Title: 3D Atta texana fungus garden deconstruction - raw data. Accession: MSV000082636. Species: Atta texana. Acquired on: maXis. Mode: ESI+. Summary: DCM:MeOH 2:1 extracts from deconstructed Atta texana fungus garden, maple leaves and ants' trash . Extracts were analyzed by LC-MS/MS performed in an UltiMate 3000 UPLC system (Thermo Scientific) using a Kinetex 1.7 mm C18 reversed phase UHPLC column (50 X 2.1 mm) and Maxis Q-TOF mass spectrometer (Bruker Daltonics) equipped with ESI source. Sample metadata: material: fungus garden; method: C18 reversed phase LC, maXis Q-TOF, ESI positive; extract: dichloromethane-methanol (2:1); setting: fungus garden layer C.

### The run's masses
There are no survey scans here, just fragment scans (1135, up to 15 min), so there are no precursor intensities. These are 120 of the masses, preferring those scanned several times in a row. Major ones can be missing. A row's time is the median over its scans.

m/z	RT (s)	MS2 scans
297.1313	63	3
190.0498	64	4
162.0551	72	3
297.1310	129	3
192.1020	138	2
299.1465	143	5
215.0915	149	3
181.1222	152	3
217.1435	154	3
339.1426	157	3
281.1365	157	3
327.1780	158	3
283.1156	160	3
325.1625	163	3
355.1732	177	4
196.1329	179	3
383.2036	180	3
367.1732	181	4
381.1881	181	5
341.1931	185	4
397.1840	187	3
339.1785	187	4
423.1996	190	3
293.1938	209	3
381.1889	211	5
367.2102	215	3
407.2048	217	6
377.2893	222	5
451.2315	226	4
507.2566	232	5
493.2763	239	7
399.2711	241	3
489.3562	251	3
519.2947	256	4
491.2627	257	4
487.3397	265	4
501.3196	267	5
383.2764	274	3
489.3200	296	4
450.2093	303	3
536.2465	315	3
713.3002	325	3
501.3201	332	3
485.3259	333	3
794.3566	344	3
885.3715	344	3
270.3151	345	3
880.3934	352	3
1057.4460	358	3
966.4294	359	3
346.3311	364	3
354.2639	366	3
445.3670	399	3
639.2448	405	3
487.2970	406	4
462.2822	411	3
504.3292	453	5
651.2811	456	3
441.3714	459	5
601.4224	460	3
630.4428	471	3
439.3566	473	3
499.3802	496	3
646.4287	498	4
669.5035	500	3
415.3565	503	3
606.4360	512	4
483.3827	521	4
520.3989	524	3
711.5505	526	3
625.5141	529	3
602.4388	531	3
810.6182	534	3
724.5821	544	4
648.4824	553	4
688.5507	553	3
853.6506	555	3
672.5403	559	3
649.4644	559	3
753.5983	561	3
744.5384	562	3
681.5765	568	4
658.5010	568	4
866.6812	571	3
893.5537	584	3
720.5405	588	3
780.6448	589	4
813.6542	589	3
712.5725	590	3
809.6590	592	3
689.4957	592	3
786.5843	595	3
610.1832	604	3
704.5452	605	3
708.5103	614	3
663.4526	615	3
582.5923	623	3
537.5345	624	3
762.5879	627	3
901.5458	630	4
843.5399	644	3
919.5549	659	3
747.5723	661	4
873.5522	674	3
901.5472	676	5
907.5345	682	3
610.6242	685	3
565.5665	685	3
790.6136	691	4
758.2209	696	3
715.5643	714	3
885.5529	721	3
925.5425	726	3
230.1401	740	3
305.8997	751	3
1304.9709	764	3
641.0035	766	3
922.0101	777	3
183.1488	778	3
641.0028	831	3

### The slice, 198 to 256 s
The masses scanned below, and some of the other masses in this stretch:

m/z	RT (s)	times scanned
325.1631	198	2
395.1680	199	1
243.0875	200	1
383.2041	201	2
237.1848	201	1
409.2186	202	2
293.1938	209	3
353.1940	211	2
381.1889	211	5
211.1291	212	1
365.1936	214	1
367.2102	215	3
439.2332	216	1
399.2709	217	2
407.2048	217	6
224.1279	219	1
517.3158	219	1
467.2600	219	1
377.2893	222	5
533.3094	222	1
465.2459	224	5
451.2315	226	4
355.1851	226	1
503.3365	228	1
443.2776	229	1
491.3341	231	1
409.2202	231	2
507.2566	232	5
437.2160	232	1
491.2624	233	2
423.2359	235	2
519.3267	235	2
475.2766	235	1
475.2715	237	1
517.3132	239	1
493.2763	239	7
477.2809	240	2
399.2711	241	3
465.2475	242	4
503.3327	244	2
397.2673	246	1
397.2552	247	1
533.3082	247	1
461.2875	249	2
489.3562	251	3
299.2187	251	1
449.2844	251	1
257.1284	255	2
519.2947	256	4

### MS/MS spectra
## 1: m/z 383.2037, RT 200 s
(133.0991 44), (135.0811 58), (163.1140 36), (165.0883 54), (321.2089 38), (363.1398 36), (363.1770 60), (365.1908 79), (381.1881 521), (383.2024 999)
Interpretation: Low-mass fragments fit 135.0811 C9H11O+.

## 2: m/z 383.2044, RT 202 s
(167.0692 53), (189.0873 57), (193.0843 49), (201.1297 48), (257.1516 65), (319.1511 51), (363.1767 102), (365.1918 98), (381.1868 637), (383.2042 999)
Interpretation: Tentative formulas, best first: C18H32NaO7+, score 0.35.

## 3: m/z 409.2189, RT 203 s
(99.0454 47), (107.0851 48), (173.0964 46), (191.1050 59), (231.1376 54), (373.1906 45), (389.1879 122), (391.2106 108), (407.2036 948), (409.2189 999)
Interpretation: Tentative composition C20H34NaO7+.

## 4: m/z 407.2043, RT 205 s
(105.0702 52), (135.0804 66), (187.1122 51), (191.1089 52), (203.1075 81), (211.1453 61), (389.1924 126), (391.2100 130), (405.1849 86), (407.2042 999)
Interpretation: Tentative composition C20H32NaO7+.

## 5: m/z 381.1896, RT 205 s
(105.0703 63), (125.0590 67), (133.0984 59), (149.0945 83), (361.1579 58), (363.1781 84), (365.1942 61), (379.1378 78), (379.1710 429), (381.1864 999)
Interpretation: Precursor loses H2O to 363.1781. Low-mass fragments fit 105.0703 C8H9+.

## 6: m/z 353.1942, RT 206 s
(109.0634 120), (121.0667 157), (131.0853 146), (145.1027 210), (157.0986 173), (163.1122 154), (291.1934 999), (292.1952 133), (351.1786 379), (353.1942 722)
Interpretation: Tentative composition C17H30NaO6+. This scan alone may not settle the call. Estimated probability 0.90.
Peaks:
131.0853 C10H11+
163.1122 C11H15O+
291.1934 C16H28NaO3+ (loss of CH2O3)
353.1942 precursor

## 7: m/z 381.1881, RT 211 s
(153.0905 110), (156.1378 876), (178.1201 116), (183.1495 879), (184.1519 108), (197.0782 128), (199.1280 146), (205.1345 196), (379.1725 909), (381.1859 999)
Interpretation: Not annotated.

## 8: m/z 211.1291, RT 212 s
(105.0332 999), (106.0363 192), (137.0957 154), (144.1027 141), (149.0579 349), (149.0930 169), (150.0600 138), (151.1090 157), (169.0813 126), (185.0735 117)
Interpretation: Precursor loses C3H6 to 169.0813, C2H4O2 to 151.1090.

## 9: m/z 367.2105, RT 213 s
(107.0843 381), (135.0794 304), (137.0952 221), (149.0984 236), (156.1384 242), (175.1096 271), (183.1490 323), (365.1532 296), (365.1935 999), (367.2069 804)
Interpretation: Low-mass fragments fit 156.1384 C9H18NO+.

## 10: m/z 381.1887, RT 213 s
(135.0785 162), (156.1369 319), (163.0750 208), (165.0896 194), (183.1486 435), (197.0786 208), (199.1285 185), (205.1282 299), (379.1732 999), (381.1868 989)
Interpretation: Not annotated.

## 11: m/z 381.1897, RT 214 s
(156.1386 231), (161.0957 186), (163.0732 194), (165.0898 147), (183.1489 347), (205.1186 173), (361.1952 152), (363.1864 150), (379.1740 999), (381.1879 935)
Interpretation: Low-mass fragments fit 156.1386 C9H18NO+.

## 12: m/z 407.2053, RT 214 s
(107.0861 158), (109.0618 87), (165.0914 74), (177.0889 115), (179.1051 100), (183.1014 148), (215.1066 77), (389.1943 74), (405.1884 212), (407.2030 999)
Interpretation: Precursor loses H2O to 389.1943. Low-mass fragments fit 165.0914 C10H13O2+, 107.0861 C8H11+.

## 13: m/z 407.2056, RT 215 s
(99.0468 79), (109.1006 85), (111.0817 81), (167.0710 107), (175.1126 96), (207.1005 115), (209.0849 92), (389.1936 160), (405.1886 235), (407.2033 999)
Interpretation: Low-mass fragments fit 167.0710 C9H11O3+, 109.1006 C8H13+.

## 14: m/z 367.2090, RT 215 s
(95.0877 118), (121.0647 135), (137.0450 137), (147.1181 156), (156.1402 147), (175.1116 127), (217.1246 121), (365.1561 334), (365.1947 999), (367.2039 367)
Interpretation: Tentative composition C20H31O6+. This scan alone may not settle the call.

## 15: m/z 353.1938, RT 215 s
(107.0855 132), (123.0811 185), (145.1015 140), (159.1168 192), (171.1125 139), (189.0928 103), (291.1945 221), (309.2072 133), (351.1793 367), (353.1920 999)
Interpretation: Tentative composition C17H30NaO6+. This scan alone may not settle the call.

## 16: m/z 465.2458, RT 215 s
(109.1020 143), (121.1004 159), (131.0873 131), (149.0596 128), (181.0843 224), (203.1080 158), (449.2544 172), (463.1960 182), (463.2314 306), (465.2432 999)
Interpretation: Tentative composition C23H38NaO8+. This scan alone may not settle the call.

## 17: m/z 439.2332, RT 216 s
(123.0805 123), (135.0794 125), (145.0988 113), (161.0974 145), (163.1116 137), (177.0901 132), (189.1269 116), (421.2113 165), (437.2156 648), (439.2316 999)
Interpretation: Low-mass fragments fit 163.1116 C11H15O+, 123.0805 C8H11O+.

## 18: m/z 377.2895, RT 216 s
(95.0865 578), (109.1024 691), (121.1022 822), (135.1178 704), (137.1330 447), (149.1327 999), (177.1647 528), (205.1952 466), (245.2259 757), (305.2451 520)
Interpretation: Tentative composition C20H41O6+. This ion alone may not settle the call.

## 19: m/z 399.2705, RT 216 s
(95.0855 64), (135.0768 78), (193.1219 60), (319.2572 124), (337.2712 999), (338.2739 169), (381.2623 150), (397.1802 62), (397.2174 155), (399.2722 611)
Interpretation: Ion C20H40NaO6+, likely [M+Na]+ of C20H40O6; structure open. This scan alone may not settle the call. Estimated probability 0.83.
Peaks:
95.0855 C7H11+
193.1219 C12H17O2+
337.2712 C19H38NaO3+ (loss of CH2O3)
381.2623 C20H38NaO5+ (loss of H2O)
399.2722 precursor

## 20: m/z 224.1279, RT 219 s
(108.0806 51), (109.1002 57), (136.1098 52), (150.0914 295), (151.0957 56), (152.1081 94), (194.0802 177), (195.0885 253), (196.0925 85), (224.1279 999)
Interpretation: Tentative composition C12H18NO3+. This scan alone may not settle the call. Estimated probability 0.81.
Peaks:
108.0806 C7H10N+
109.1002 C8H13+
150.0914 C9H12NO+ (loss of C3H6O2)
194.0802 C10H12NO3+ (loss of C2H6)
195.0885 C10H13NO3+•
224.1279 precursor

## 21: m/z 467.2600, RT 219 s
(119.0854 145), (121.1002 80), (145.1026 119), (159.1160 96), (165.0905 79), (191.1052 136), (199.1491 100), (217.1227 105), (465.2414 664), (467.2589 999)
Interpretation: Tentative composition C23H40NaO8+. This scan alone may not settle the call.

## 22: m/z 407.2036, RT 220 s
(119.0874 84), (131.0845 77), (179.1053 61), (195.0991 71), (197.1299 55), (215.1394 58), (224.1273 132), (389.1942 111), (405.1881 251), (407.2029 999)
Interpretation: Precursor loses H2O to 389.1942.

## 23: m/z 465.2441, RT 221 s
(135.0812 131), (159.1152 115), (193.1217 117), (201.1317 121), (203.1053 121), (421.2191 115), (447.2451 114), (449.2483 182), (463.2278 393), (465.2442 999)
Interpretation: Tentative composition C23H38NaO8+. This scan alone may not settle the call. Estimated probability 0.80.
Peaks:
135.0812 C9H11O+
193.1217 C12H17O2+
421.2191 C21H34NaO7+ (loss of C2H4O)
465.2442 precursor

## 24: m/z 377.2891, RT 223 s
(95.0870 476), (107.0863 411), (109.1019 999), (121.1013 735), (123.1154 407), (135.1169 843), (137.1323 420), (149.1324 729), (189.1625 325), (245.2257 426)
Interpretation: Comes out with scan 19, and the two masses fit one molecule, C20H40O6, as [M+Na]+ there and [M+H]+ here. The ion is then C20H41O6+.
Peaks:
107.0863 C8H11+
109.1019 C8H13+
121.1013 C9H13+
135.1169 C10H15+
137.1323 C10H17+
149.1324 C11H17+
245.2257 C18H29+

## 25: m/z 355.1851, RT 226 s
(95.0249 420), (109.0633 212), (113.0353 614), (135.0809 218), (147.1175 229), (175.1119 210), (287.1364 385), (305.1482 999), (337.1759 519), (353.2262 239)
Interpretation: Precursor loses H2O to 337.1759. Low-mass fragments fit 147.1175 C11H15+, 135.0809 C9H11O+.

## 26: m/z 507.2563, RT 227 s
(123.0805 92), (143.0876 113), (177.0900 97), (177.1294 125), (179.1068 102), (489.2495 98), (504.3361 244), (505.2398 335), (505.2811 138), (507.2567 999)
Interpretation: Tentative composition C27H39O9+. This scan alone may not settle the call.

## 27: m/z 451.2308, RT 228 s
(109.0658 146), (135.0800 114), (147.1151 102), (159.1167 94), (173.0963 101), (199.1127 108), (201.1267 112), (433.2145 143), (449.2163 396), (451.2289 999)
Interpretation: Ion formula C22H36NaO8+; adduct and structure open. This scan alone may not settle the call.

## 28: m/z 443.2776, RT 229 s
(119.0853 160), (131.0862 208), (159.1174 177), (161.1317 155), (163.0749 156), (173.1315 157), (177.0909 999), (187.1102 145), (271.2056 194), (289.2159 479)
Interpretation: Ion formula C27H39O5+; adduct and structure open. This scan alone may not settle the call. Estimated probability 0.92.
Peaks:
119.0853 C9H11+
131.0862 C10H11+
159.1174 C12H15+
161.1317 C12H17+
163.0749 C10H11O2+
173.1315 C13H17+
177.0909 C11H13O2+
271.2056 C19H27O+
289.2159 C19H29O2+

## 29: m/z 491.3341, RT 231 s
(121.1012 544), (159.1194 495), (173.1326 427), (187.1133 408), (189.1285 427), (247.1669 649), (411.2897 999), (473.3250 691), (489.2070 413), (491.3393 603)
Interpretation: Tentative composition C29H47O6+. This scan alone may not settle the call.

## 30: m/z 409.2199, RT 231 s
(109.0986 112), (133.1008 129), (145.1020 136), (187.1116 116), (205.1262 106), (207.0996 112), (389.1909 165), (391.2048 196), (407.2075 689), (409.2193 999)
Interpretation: Tentative composition C22H33O7+. This scan alone may not settle the call.

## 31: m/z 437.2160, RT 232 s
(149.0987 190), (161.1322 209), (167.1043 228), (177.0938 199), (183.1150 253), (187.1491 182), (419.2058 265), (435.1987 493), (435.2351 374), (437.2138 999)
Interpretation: Tentative composition C21H34NaO8+. This scan alone may not settle the call.

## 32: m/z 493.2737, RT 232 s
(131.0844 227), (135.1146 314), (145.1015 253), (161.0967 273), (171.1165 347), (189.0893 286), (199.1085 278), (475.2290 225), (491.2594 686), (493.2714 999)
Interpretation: Low-mass fragments fit 171.1165 C13H15+, 145.1015 C11H13+.

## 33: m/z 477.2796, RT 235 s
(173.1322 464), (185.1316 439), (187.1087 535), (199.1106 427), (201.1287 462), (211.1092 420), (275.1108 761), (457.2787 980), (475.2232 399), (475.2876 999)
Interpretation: Tentative composition C25H42NaO7+. This scan alone may not settle the call. Estimated probability 0.72.
Peaks:
173.1322 C13H17+
185.1316 C14H17+
187.1087 C11H16NaO+
199.1106 C14H15O+
211.1092 C13H16NaO+
275.1108 C10H20NaO7+

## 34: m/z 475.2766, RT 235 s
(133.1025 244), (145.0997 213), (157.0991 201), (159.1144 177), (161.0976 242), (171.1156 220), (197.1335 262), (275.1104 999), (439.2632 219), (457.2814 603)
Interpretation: No confident match or formula.

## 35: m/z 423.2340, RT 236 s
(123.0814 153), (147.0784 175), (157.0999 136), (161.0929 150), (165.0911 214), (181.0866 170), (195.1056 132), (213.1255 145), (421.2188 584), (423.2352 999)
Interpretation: Tentative composition C21H36NaO7+.

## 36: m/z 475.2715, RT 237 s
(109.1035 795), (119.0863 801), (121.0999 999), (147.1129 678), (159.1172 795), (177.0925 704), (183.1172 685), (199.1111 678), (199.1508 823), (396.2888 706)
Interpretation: Ion C24H43O7S+, likely [M+H]+ of C24H42O7S; structure open.

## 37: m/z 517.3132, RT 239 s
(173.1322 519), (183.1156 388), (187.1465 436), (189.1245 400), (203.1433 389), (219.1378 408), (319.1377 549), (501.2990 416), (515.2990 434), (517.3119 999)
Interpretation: Tentative composition C28H46NaO7+. This scan alone may not settle the call. Estimated probability 0.87.
Peaks:
173.1322 C13H17+
189.1245 C11H18NaO+
203.1433 C14H19O+
219.1378 C14H19O2+
517.3119 precursor

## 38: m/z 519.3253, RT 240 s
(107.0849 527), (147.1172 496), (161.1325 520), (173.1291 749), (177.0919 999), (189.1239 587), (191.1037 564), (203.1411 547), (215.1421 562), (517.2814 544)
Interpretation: Tentative composition C29H47N2O4S+. This scan alone may not settle the call. Estimated probability 0.71.
Peaks:
107.0849 C8H11+
147.1172 C11H15+
161.1325 C12H17+
173.1291 C8H17N2O2+
189.1239 C8H17N2O3+
215.1421 C15H19O+

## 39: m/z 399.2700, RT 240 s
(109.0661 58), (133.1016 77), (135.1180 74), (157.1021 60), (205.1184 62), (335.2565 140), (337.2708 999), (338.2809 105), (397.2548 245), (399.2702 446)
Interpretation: Tentative composition C20H40NaO6+. This scan alone may not settle the call. Estimated probability 0.75.
Peaks:
133.1016 C10H13+
335.2565 C19H36NaO3+ (loss of CH2O2 + H2O)
337.2708 C19H38NaO3+ (loss of CH2O3)
399.2702 precursor

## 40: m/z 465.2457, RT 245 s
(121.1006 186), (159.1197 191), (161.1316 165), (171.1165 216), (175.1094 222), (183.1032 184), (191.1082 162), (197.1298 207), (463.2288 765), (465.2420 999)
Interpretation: Low-mass fragments fit 171.1165 C13H15+, 161.1316 C12H17+, 121.1006 C9H13+.

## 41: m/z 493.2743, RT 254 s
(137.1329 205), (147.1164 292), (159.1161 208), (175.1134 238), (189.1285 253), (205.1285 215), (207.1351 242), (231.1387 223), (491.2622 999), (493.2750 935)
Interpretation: Tentative composition C25H42NaO8+. This scan alone may not settle the call.

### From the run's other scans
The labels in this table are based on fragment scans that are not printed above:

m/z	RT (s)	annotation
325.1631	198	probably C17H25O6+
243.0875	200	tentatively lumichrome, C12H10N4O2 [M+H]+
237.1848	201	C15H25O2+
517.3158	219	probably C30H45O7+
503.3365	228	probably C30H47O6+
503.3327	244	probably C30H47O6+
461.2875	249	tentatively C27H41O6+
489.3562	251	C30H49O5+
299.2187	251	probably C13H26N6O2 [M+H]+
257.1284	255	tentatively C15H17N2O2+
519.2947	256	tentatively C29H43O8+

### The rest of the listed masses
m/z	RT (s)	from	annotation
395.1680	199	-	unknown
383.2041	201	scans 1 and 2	unknown
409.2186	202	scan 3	tentatively C20H34NaO7+
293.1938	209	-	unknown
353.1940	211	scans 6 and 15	tentatively C17H30NaO6+
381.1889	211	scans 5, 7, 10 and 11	unknown
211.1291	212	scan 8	unknown
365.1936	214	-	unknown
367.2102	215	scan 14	tentatively C20H31O6+
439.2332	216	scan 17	unknown
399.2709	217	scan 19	probably C20H40O6 [M+Na]+
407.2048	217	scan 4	tentatively C20H32NaO7+
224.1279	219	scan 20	tentatively C12H18NO3+
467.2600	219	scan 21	tentatively C23H40NaO8+
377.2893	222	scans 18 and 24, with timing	probably [M+H]+ of the molecule that gives 399.2709 (C20H40O6)
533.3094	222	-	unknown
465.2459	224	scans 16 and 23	tentatively C23H38NaO8+
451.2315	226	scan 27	probably C22H36NaO8+
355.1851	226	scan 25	unknown
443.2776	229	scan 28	probably C27H39O5+
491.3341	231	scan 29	tentatively C29H47O6+
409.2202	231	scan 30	tentatively C22H33O7+
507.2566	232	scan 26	tentatively C27H39O9+
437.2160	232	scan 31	tentatively C21H34NaO8+
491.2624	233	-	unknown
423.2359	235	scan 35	tentatively C21H36NaO7+
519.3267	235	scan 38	tentatively C29H47N2O4S+
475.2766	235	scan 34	unknown
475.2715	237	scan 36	probably C24H42O7S [M+H]+
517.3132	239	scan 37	tentatively C28H46NaO7+
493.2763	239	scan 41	tentatively C25H42NaO8+
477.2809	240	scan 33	tentatively C25H42NaO7+
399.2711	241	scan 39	tentatively C20H40NaO6+
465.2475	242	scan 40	unknown
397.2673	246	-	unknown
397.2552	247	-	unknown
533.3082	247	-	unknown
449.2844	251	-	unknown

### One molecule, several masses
- At 217 s, 2 masses probably come from one molecule, C20H40O6: 399.2709 [M+Na]+ and 377.2893 [M+H]+.